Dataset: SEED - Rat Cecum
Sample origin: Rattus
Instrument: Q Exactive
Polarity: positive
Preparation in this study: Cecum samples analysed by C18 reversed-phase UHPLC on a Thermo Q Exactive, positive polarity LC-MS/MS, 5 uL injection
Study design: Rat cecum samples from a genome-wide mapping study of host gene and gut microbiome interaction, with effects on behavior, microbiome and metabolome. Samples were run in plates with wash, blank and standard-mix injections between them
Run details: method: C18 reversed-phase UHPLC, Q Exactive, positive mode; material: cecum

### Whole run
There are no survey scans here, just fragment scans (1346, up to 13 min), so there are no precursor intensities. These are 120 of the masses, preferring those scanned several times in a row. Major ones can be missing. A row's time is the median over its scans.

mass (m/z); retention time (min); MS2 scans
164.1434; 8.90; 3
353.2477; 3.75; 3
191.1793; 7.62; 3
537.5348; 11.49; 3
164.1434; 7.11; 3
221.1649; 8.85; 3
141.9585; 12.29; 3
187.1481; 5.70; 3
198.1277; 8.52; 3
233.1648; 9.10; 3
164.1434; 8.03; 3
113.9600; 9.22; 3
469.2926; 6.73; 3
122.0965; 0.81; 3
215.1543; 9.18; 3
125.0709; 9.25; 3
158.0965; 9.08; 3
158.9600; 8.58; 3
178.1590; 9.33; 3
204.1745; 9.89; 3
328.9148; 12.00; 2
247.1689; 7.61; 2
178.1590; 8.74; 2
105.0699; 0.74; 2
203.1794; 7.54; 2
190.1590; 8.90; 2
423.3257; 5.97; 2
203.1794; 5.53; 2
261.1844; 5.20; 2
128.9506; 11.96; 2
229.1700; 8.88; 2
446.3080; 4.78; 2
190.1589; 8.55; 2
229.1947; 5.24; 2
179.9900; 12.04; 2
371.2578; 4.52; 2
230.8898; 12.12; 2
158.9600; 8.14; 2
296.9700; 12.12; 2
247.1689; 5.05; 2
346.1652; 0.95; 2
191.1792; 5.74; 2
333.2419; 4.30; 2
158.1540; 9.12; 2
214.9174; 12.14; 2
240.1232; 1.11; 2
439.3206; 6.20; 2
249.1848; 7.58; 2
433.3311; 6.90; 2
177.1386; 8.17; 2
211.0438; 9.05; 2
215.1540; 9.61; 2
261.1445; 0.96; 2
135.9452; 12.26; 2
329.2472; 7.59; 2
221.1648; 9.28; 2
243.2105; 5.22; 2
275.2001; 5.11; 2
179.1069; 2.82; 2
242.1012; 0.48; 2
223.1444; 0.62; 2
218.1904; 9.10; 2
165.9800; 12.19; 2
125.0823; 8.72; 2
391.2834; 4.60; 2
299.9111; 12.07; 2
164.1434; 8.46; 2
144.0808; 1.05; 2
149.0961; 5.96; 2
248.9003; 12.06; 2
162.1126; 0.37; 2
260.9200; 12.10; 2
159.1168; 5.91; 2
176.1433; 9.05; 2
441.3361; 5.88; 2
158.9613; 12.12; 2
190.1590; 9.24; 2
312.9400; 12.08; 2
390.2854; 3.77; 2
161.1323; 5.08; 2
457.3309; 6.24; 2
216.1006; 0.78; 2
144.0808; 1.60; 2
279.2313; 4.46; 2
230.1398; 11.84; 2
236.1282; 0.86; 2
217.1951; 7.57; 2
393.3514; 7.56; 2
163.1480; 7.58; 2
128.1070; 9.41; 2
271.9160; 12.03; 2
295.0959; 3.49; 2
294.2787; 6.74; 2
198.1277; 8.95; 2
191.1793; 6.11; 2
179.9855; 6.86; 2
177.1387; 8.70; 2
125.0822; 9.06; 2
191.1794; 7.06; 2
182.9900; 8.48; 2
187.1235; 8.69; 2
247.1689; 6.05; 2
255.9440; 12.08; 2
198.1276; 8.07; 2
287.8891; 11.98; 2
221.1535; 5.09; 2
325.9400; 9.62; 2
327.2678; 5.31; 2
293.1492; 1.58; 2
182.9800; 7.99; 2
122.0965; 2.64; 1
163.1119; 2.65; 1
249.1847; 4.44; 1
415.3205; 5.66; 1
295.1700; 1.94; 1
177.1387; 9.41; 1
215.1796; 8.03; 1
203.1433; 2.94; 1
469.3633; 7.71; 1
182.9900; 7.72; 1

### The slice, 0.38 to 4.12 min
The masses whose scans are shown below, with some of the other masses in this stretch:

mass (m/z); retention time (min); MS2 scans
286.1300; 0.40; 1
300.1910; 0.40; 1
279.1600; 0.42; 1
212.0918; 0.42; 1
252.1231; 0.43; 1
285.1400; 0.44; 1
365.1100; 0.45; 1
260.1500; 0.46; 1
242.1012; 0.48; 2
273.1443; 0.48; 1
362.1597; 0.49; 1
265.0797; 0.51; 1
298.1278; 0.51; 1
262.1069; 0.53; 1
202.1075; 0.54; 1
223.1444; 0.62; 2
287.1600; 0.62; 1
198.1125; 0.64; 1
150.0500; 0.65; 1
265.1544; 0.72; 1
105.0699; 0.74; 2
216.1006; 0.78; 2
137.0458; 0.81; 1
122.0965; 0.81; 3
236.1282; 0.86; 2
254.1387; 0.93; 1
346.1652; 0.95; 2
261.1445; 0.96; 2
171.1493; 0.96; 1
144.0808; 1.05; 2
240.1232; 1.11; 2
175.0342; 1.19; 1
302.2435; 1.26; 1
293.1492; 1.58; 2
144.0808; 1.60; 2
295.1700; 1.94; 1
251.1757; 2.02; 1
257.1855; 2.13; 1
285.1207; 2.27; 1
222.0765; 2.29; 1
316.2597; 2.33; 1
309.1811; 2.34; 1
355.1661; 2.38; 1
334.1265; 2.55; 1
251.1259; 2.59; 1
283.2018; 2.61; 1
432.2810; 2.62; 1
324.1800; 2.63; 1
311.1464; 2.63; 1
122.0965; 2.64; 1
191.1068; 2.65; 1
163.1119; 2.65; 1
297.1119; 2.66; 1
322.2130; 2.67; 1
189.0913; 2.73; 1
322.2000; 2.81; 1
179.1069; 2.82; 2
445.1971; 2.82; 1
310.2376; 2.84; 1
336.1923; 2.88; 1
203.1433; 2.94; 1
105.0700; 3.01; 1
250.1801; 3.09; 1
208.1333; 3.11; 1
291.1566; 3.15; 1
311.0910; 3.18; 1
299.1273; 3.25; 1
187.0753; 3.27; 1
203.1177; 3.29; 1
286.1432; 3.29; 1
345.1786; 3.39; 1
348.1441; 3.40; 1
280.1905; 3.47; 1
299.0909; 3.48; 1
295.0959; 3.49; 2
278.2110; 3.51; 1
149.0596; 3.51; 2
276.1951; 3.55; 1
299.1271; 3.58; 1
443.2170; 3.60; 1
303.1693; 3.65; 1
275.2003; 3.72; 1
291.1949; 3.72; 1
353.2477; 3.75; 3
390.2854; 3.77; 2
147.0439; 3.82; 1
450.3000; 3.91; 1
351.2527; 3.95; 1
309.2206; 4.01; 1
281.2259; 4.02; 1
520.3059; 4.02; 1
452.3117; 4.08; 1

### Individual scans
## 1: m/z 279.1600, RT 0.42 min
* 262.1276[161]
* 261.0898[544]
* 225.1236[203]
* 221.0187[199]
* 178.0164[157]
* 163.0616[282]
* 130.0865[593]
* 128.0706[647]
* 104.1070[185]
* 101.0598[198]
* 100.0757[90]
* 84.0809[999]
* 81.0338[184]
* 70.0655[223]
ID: Tentative composition C17H19N4+. The call may need more than this one scan. Some main peaks are unassigned, so the spectrum may be mixed.

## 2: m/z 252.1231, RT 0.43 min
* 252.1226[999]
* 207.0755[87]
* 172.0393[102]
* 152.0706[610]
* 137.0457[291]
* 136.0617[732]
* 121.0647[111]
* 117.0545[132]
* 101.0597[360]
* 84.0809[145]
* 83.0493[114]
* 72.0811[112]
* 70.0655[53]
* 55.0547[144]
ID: Ion formula C13H18NO4+; adduct and structure open.
Assigned peaks:
- 55.0547 C4H7+ loss of C9H11NO4
- 70.0655 C4H8N+ loss of C9H10O4
- 72.0811 C4H10N+ loss of C9H8O4
- 83.0493 C5H7O+ loss of C8H11NO3
- 84.0809 C5H10N+ loss of C8H8O4
- 101.0597 C5H9O2+ loss of C8H9NO2
- 117.0545 C5H9O3+ loss of C8H9NO
- 121.0647 C8H9O+ loss of C5H9NO3
- 152.0706 C8H10NO2+ loss of C5H8O2
- 172.0393 C10H6NO2+
- 252.1226 C13H18NO4+ precursor

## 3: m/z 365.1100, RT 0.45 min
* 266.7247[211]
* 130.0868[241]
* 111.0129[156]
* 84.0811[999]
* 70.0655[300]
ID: Fragments with one fitting formula: 130.0868 C6H12NO2+, 84.0811 C5H10N+, 70.0655 C4H8N+. Possible markers: 84.0811 (lysine or pipecolate immonium), 70.0655 (proline immonium). Ranked ion formulas (unconfirmed): C18H16F3N2O3+ 0.49; C21H15F2N2O2+ 0.29. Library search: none.

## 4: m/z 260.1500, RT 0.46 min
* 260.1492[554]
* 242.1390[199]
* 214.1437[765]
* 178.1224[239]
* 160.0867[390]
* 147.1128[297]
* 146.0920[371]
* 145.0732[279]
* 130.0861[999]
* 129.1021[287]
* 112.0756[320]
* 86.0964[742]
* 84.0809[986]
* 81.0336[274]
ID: Tentative composition C12H22NO5+.
Assigned peaks:
- 81.0336 C5H5O+ loss of C7H17NO4
- 84.0809 C5H10N+ loss of C7H12O5
- 86.0964 C5H12N+ loss of C7H10O5
- 112.0756 C6H10NO+ loss of C6H12O4
- 130.0861 C6H12NO2+ loss of C6H10O3
- 178.1224 C11H16NO+
- 214.1437 C11H20NO3+ loss of CH2O2
- 242.1390 C12H20NO4+ loss of H2O
- 260.1492 C12H22NO5+ precursor

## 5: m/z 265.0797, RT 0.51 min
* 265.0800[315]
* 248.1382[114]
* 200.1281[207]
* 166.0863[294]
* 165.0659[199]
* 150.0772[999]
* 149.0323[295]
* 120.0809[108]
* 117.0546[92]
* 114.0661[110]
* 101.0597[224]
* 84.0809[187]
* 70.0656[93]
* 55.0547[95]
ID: [M+Na]+ of C10H14N2O5, probably Thymidine, Cc1cn(C2CC(O)C(CO)O2)c(=O)[nH]c1=O.
Candidates for C10H14N2O5 [M+Na]+, with the chance of each:
- Thymidine, Cc1cn(C2CC(O)C(CO)O2)c(=O)[nH]c1=O, p=0.82
- none of these, p=0.18
Assigned peaks:
- 55.0547 C4H7+
- 70.0656 C4H8N+ loss of C6H6NNaO5
- 84.0809 C5H10N+ loss of C5H4NNaO5
- 101.0597 C5H9O2+ loss of C5H5N2NaO3
- 117.0546 C5H9O3+ loss of C5H5N2NaO2
- 120.0809 C8H10N+ loss of C2H4NNaO5
- 149.0323 C5H6N2NaO2+ loss of C5H8O3
- 165.0659 C8H9N2O2+ loss of C2H5NaO3
- 166.0863 C9H12NO2+ loss of CH2NNaO3
- 265.0800 C10H14N2NaO5+ precursor

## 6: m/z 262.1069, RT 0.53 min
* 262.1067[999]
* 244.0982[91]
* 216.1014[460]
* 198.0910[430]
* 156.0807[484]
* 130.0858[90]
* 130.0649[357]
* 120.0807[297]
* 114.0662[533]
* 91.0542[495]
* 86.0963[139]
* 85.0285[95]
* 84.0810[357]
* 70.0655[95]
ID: Tentative composition C14H16NO4+.
Candidates for C14H15NO4 [M+H]+, with the chance of each:
- CC(=O)C=CC(=O)NC(Cc1ccccc1)C(=O)O (in silico), p=0.12
- none of these, p=0.88
Assigned peaks:
- 70.0655 C4H8N+ loss of C10H8O4
- 84.0810 C5H10N+ loss of C9H6O4
- 85.0285 C4H5O2+ loss of C10H11NO2
- 91.0542 C7H7+ loss of C7H9NO4
- 120.0807 C8H10N+ loss of C6H6O4
- 130.0649 C9H8N+ loss of C5H8O4
- 130.0858 C6H12NO2+ loss of C8H4O2
- 156.0807 C11H10N+ loss of C3H6O4
- 198.0910 C13H12NO+ loss of CH2O2 + H2O
- 216.1014 C13H14NO2+ loss of CH2O2
- 262.1067 C14H16NO4+ precursor

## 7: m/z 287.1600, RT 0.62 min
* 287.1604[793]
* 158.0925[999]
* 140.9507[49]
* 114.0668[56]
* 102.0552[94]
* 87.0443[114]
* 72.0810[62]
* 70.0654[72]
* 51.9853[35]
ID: Tentative composition C13H23N2O5+. A better scan would help confirm this.

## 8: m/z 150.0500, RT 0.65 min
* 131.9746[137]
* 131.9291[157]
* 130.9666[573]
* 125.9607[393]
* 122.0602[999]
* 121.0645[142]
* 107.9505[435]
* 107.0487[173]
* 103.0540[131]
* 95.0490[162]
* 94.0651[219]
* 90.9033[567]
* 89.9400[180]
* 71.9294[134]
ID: Fragments with one fitting formula: 103.0540 C8H7+. No confident formula. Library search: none.

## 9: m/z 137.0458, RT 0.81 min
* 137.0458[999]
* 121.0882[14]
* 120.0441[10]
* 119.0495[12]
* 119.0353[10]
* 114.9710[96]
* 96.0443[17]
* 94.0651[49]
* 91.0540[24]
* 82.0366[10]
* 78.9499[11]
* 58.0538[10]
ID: Ion formula C5H5N4O+; adduct and structure open.

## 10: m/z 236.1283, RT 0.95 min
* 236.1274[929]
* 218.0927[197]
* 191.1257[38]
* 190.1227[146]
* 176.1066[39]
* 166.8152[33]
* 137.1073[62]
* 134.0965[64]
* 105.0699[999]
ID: C13H18NO3+; most likely C13H17NO3 as [M+H]+. No structure assigned.
Assigned peaks:
- 105.0699 C8H9+ loss of C5H9NO3
- 134.0965 C9H12N+ loss of C4H6O3
- 190.1227 C12H16NO+ loss of CH2O2
- 236.1274 C13H18NO3+ precursor

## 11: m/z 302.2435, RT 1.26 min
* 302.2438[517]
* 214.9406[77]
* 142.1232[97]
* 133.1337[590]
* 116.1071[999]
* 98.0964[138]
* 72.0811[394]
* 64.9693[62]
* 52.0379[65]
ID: C15H32N3O3+; most likely C15H31N3O3 as [M+H]+. No structure assigned.
Assigned peaks:
- 72.0811 C4H10N+
- 98.0964 C6H12N+
- 116.1071 C6H14NO+ loss of C9H18N2O2
- 133.1337 C6H17N2O+ loss of C9H15NO2
- 142.1232 C8H16NO+ loss of C7H16N2O2
- 302.2438 C15H32N3O3+ precursor

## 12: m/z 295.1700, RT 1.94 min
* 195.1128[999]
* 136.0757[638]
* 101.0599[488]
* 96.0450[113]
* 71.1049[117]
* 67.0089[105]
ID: Fragments with one fitting formula: 101.0599 C5H9O2+. No confident formula. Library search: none.

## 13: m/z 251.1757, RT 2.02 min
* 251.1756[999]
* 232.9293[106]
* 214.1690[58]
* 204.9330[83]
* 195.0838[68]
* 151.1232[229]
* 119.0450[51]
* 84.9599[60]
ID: Ion formula C14H23N2O2+; adduct and structure open. A better scan would help confirm this.

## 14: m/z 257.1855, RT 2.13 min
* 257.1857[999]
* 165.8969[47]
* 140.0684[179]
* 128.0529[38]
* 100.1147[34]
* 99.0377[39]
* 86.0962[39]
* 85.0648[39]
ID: Fragments with one fitting formula: 86.0962 C5H12N+, 85.0648 C5H9O+. Possible markers: 86.0962 (leucine or isoleucine immonium). No confident formula. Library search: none.

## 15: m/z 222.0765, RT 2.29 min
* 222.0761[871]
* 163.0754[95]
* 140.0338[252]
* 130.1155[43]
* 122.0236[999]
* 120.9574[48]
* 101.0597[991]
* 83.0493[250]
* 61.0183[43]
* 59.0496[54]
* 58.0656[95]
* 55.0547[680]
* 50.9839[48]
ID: Ranked ion formulas (unconfirmed): C11H12NO4+ 0.86. If right, neutral C11H11NO4, [M+H]+. Under C11H12NO4+: assigned ions: 163.0754 C10H11O2+, 140.0338 C6H6NO3+, 122.0236 C6H4NO2+, 101.0597 C5H9O2+, 83.0493 C5H7O+, 59.0496 C3H7O+, 58.0656 C3H8N+, 55.0547 C4H7+. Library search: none.

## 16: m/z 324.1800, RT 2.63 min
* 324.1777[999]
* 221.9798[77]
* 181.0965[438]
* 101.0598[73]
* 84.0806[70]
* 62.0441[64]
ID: Fragments with one fitting formula: 101.0598 C5H9O2+, 84.0806 C5H10N+. Possible markers: 84.0806 (lysine or pipecolate immonium). No confident formula. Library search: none.

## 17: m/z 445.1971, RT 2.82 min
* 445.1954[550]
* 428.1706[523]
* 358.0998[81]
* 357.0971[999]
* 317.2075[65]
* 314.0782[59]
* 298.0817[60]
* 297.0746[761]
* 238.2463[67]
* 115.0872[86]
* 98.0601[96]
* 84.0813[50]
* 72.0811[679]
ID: Precursor loses NH3 to 428.1706. Ranked ion formulas (unconfirmed): C23H29N2O7+ 0.71; C18H34N2NaO7S+ 0.21. Under C23H29N2O7+: assigned product ions: 428.1706 C23H26NO7+, 357.0971 C19H17O7+, 297.0746 C17H13O5+, 115.0872 C5H11N2O+, 98.0601 C5H8NO+, 84.0813 C5H10N+, 72.0811 C4H10N+. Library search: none.

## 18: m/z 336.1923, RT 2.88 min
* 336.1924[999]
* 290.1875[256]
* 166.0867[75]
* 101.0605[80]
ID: Tentative composition C17H26N3O4+.
Assigned peaks:
- 101.0605 C5H9O2+
- 166.0867 C9H12NO2+ loss of C8H14N2O2
- 290.1875 C16H24N3O2+ loss of CH2O2
- 336.1924 C17H26N3O4+ precursor

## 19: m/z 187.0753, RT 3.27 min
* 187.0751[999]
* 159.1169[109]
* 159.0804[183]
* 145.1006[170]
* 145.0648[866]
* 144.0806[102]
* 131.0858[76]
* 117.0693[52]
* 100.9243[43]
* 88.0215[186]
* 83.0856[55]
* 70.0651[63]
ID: Ion formula C12H11O2+; adduct and structure open.
Assigned peaks:
- 117.0693 C9H9+ loss of C3H2O2
- 131.0858 C10H11+ loss of C2O2
- 145.0648 C10H9O+ loss of C2H2O
- 159.0804 C11H11O+ loss of CO
- 187.0751 C12H11O2+ precursor

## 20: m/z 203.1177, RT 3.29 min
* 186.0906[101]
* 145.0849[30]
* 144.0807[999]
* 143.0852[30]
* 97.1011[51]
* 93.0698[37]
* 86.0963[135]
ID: C12H15N2O+; most likely C12H14N2O as [M+H]+. No structure assigned. Likely class: Indoles and derivatives.
Candidates for C12H14N2O [M+H]+, with the chance of each:
- N-Acetyltryptamine, CC(=O)NCCc1c[nH]c2ccccc12, p=0.19
- none of these, p=0.81
Assigned peaks:
- 144.0807 C10H10N+ loss of C2H5NO
- 186.0906 C12H12NO+ loss of NH3

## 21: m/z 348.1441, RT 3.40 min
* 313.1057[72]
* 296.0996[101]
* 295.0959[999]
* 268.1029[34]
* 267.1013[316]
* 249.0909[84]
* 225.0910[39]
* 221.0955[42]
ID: Ion formula C18H22NO6+; adduct and structure open.
Assigned peaks:
- 221.0955 C16H13O+
- 249.0909 C17H13O2+
- 267.1013 C17H15O3+
- 295.0959 C18H15O4+ loss of 2 H2O + NH3
- 313.1057 C18H17O5+ loss of H2O + NH3

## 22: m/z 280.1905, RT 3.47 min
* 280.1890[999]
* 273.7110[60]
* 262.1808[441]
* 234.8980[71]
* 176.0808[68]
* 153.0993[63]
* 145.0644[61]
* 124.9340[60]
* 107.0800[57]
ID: Tentative composition C16H26NO3+.
Candidates for C16H25NO3 [M+H]+, with the chance of each:
- CC1CC(O)C23CCCN4CCCC42C(=O)CC3C1O, p=0.11
- CC1CC(O)C2(CCCN3CCCC32)C2CC(=O)OC12, p=0.07
- Serratezomine A, CC1CC2OC(=O)CC(C1O)C21CCCN2CCCC21, p=0.06
- CC1CC2CC(=O)C3CCCN4CCC(O)C2(O)C34C1, p=0.04
- none of these, p=0.72
Assigned peaks:
- 145.0644 C10H9O+
- 262.1808 C16H24NO2+ loss of H2O
- 280.1890 C16H26NO3+ precursor

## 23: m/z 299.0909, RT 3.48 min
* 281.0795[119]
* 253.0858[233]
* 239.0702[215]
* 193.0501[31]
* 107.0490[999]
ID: Ion formula C17H15O5+; adduct and structure open.
Assigned peaks:
- 107.0490 C7H7O+ loss of C10H8O4
- 239.0702 C15H11O3+ loss of C2H4O2
- 253.0858 C16H13O3+ loss of CH2O2
- 281.0795 C17H13O4+ loss of H2O

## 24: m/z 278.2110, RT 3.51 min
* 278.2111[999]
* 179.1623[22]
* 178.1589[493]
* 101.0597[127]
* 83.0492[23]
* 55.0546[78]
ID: Ion formula C17H28NO2+; adduct and structure open.
Assigned peaks:
- 55.0546 C4H7+
- 83.0492 C5H7O+ loss of C12H21NO
- 101.0597 C5H9O2+ loss of C12H19N
- 178.1589 C12H20N+ loss of C5H8O2
- 278.2111 C17H28NO2+ precursor

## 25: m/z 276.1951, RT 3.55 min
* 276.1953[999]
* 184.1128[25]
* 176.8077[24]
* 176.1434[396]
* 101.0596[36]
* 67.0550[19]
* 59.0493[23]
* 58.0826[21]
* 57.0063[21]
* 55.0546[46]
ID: Tentative composition C17H26NO2+.
Assigned peaks:
- 55.0546 C4H7+
- 59.0493 C3H7O+
- 67.0550 C5H7+
- 101.0596 C5H9O2+ loss of C12H17N
- 176.1434 C12H18N+ loss of C5H8O2
- 276.1953 C17H26NO2+ precursor

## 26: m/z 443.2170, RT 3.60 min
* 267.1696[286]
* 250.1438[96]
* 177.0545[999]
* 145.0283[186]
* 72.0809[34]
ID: Ion formula C24H31N2O6+; adduct and structure open. Likely class: Cinnamic acids and derivatives.
Assigned peaks:
- 145.0283 C9H5O2+
- 177.0545 C10H9O3+
- 250.1438 C14H20NO3+ loss of C10H11NO3
- 267.1696 C14H23N2O3+ loss of C10H8O3

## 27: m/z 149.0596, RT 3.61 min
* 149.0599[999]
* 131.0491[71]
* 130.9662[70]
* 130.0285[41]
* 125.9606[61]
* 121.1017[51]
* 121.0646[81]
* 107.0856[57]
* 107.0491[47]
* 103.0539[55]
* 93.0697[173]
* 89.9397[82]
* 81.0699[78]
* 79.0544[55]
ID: Ion formula C9H9O2+; adduct and structure open.
Assigned peaks:
- 79.0544 C6H7+ loss of C3H2O2
- 93.0697 C7H9+ loss of C2O2
- 103.0539 C8H7+ loss of CH2O2
- 107.0491 C7H7O+ loss of C2H2O
- 121.0646 C8H9O+ loss of CO
- 131.0491 C9H7O+ loss of H2O
- 149.0599 C9H9O2+ precursor

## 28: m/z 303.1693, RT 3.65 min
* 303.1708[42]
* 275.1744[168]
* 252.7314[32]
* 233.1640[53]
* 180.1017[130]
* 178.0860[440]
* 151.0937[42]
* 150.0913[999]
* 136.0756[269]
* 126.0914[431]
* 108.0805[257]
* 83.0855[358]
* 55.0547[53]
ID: Ion formula C17H23N2O3+; adduct and structure open.
Assigned peaks:
- 55.0547 C4H7+
- 83.0855 C6H11+
- 108.0805 C7H10N+ loss of C10H13NO3
- 126.0914 C7H12NO+ loss of C10H11NO2
- 136.0756 C8H10NO+ loss of C9H13NO2
- 150.0913 C9H12NO+ loss of C8H11NO2
- 178.0860 C10H12NO2+ loss of C7H11NO
- 180.1017 C10H14NO2+ loss of C7H9NO
- 233.1640 C14H21N2O+ loss of C3H2O2
- 275.1744 C16H23N2O2+ loss of CO
- 303.1708 C17H23N2O3+ precursor

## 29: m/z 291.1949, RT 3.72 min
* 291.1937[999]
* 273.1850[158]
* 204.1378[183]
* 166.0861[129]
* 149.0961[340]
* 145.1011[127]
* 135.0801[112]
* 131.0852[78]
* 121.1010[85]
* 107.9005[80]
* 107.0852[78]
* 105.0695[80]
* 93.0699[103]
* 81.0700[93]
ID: Ion formula C18H27O3+; adduct and structure open.
Assigned peaks:
- 81.0700 C6H9+
- 93.0699 C7H9+ loss of C11H18O3
- 105.0695 C8H9+ loss of C10H18O3
- 107.0852 C8H11+ loss of C10H16O3
- 121.1010 C9H13+ loss of C9H14O3
- 131.0852 C10H11+ loss of C8H16O3
- 135.0801 C9H11O+ loss of C9H16O2
- 145.1011 C11H13+ loss of C7H14O3
- 149.0961 C10H13O+ loss of C8H14O2
- 273.1850 C18H25O2+ loss of H2O
- 291.1937 C18H27O3+ precursor

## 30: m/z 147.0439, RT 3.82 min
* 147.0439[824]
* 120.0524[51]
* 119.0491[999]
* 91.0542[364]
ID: Ion formula C9H7O2+; adduct and structure open. Possibly formed in the source.
Assigned peaks:
- 91.0542 C7H7+ loss of C2O2
- 119.0491 C8H7O+ loss of CO
- 147.0439 C9H7O2+ precursor

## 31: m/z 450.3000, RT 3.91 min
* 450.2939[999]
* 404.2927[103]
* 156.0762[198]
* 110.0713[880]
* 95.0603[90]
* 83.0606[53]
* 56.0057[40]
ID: Fragments with one fitting formula: 156.0762 C6H10N3O2+, 110.0713 C5H8N3+, 95.0603 C5H7N2+, 83.0606 C4H7N2+. Possible markers: 110.0713 (histidine immonium). No confident formula. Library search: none.

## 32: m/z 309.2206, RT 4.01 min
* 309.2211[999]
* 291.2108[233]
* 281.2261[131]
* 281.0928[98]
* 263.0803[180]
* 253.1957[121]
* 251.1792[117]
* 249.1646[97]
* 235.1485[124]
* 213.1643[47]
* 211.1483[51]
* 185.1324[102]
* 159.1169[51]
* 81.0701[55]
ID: Ion formula C22H29O+; adduct and structure open.
Assigned peaks:
- 81.0701 C6H9+
- 159.1169 C12H15+ loss of C10H14O
- 185.1324 C14H17+ loss of C8H12O
- 211.1483 C16H19+ loss of C6H10O
- 213.1643 C16H21+ loss of C6H8O
- 235.1485 C18H19+ loss of C4H10O
- 249.1646 C19H21+ loss of C3H8O
- 251.1792 C19H23+ loss of C3H6O
- 253.1957 C19H25+ loss of C3H4O
- 281.2261 C21H29+ loss of CO
- 291.2108 C22H27+ loss of H2O
- 309.2211 C22H29O+ precursor

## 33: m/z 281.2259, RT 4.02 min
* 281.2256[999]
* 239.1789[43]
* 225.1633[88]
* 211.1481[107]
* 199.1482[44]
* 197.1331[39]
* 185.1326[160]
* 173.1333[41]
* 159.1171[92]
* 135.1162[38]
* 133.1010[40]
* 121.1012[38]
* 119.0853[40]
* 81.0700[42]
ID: Ion formula C21H29+; adduct and structure open.
Assigned peaks:
- 81.0700 C6H9+
- 119.0853 C9H11+ loss of C12H18
- 121.1012 C9H13+ loss of C12H16
- 133.1010 C10H13+ loss of C11H16
- 135.1162 C10H15+ loss of C11H14
- 159.1171 C12H15+ loss of C9H14
- 173.1333 C13H17+ loss of C8H12
- 185.1326 C14H17+ loss of C7H12
- 197.1331 C15H17+ loss of C6H12
- 199.1482 C15H19+ loss of C6H10
- 211.1481 C16H19+ loss of C5H10
- 225.1633 C17H21+ loss of C4H8
- 239.1789 C18H23+ loss of C3H6
- 281.2256 C21H29+ precursor

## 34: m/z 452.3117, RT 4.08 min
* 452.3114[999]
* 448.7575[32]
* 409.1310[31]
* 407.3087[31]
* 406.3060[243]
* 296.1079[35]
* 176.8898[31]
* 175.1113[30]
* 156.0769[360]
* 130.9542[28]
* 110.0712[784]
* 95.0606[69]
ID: C24H42N3O5+; most likely C24H41N3O5 as [M+H]+. No structure assigned. Likely class: Carboxylic acids and derivatives.
Candidates for C24H41N3O5 [M+H]+, with the chance of each:
- O=C(O)CCCCCCCCCCCCCCCCC(=O)NC(Cc1cnc[nH]1)C(=O)O (in silico), p=0.12
- O=C(CCCCCCCC1OC1CCCCCCCCO)NC(Cc1cnc[nH]1)C(=O)O (in silico), p=0.04
- none of these, p=0.84
Assigned peaks:
- 95.0606 C5H7N2+
- 110.0712 C5H8N3+
- 156.0769 C6H10N3O2+
- 406.3060 C23H40N3O3+ loss of CH2O2
- 452.3114 C24H42N3O5+ precursor

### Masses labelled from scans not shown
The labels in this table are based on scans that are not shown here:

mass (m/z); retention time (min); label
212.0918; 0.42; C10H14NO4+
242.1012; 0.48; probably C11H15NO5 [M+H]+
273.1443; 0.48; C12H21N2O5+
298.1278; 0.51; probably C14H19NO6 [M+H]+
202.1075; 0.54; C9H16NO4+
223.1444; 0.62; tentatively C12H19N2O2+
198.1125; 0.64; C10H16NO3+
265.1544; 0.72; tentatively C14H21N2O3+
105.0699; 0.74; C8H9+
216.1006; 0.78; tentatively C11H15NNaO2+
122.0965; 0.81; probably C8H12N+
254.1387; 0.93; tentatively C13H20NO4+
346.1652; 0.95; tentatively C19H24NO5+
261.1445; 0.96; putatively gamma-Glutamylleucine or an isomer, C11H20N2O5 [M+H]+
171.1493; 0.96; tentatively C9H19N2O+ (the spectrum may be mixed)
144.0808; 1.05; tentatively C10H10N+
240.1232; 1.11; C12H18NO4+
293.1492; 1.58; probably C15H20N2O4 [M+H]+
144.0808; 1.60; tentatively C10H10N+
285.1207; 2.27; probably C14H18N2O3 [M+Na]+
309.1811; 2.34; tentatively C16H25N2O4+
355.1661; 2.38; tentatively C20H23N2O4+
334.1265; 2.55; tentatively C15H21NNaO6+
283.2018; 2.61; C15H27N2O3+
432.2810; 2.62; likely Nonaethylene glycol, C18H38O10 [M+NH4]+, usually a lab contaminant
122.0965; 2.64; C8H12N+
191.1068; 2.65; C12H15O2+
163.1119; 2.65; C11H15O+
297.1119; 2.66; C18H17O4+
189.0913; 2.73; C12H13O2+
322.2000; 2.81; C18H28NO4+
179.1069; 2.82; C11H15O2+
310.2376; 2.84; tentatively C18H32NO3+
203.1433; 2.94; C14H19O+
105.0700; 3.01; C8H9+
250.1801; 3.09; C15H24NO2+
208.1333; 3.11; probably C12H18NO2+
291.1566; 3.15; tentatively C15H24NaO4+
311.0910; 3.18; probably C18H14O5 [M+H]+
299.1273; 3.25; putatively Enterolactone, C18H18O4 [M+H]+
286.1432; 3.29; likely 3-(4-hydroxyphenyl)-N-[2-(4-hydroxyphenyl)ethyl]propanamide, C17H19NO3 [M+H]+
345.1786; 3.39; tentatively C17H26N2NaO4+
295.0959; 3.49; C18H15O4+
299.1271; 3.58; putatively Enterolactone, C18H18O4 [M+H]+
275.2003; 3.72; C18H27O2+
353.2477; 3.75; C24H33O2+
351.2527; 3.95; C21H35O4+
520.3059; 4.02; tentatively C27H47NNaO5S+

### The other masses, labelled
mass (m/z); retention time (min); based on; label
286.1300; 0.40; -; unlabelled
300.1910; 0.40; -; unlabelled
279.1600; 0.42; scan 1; tentatively C17H19N4+ (the spectrum may be mixed)
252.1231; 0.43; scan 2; C13H18NO4+
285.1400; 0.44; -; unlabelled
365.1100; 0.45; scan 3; unlabelled
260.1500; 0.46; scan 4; tentatively C12H22NO5+
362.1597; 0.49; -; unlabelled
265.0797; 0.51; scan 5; likely Thymidine, C10H14N2O5 [M+Na]+
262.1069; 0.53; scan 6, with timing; probably [M+H-2H2O]+ of the molecule that gives 298.1278 (C14H19NO6)
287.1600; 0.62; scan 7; tentatively C13H23N2O5+
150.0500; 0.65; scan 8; unlabelled
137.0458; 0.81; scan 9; probably C5H5N4O+
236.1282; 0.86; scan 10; probably C13H17NO3 [M+H]+
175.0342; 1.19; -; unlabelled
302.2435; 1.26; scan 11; probably C15H31N3O3 [M+H]+
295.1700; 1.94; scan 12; unlabelled
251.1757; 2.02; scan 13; probably C14H23N2O2+
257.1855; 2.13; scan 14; unlabelled
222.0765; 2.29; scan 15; unlabelled
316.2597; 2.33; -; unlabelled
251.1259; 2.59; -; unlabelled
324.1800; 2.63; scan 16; unlabelled
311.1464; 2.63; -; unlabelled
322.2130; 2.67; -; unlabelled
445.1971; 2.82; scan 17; unlabelled
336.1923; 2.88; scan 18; tentatively C17H26N3O4+
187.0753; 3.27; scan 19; C12H11O2+
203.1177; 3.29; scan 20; probably C12H14N2O [M+H]+
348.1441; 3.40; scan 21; C18H22NO6+
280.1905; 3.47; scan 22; tentatively C16H26NO3+
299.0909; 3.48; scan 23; C17H15O5+
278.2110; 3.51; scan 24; C17H28NO2+
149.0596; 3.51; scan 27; C9H9O2+
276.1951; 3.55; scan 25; tentatively C17H26NO2+
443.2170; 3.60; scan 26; C24H31N2O6+
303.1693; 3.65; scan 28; C17H23N2O3+
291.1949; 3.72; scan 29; C18H27O3+
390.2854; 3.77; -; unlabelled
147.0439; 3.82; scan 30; C9H7O2+
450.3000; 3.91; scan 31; unlabelled
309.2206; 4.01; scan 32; C22H29O+
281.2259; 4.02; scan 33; C21H29+
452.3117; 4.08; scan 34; probably C24H41N3O5 [M+H]+

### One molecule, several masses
- At 0.51 min, 2 masses probably come from one molecule, C14H19NO6: 298.1278 [M+H]+ and 262.1069 [M+H-2H2O]+.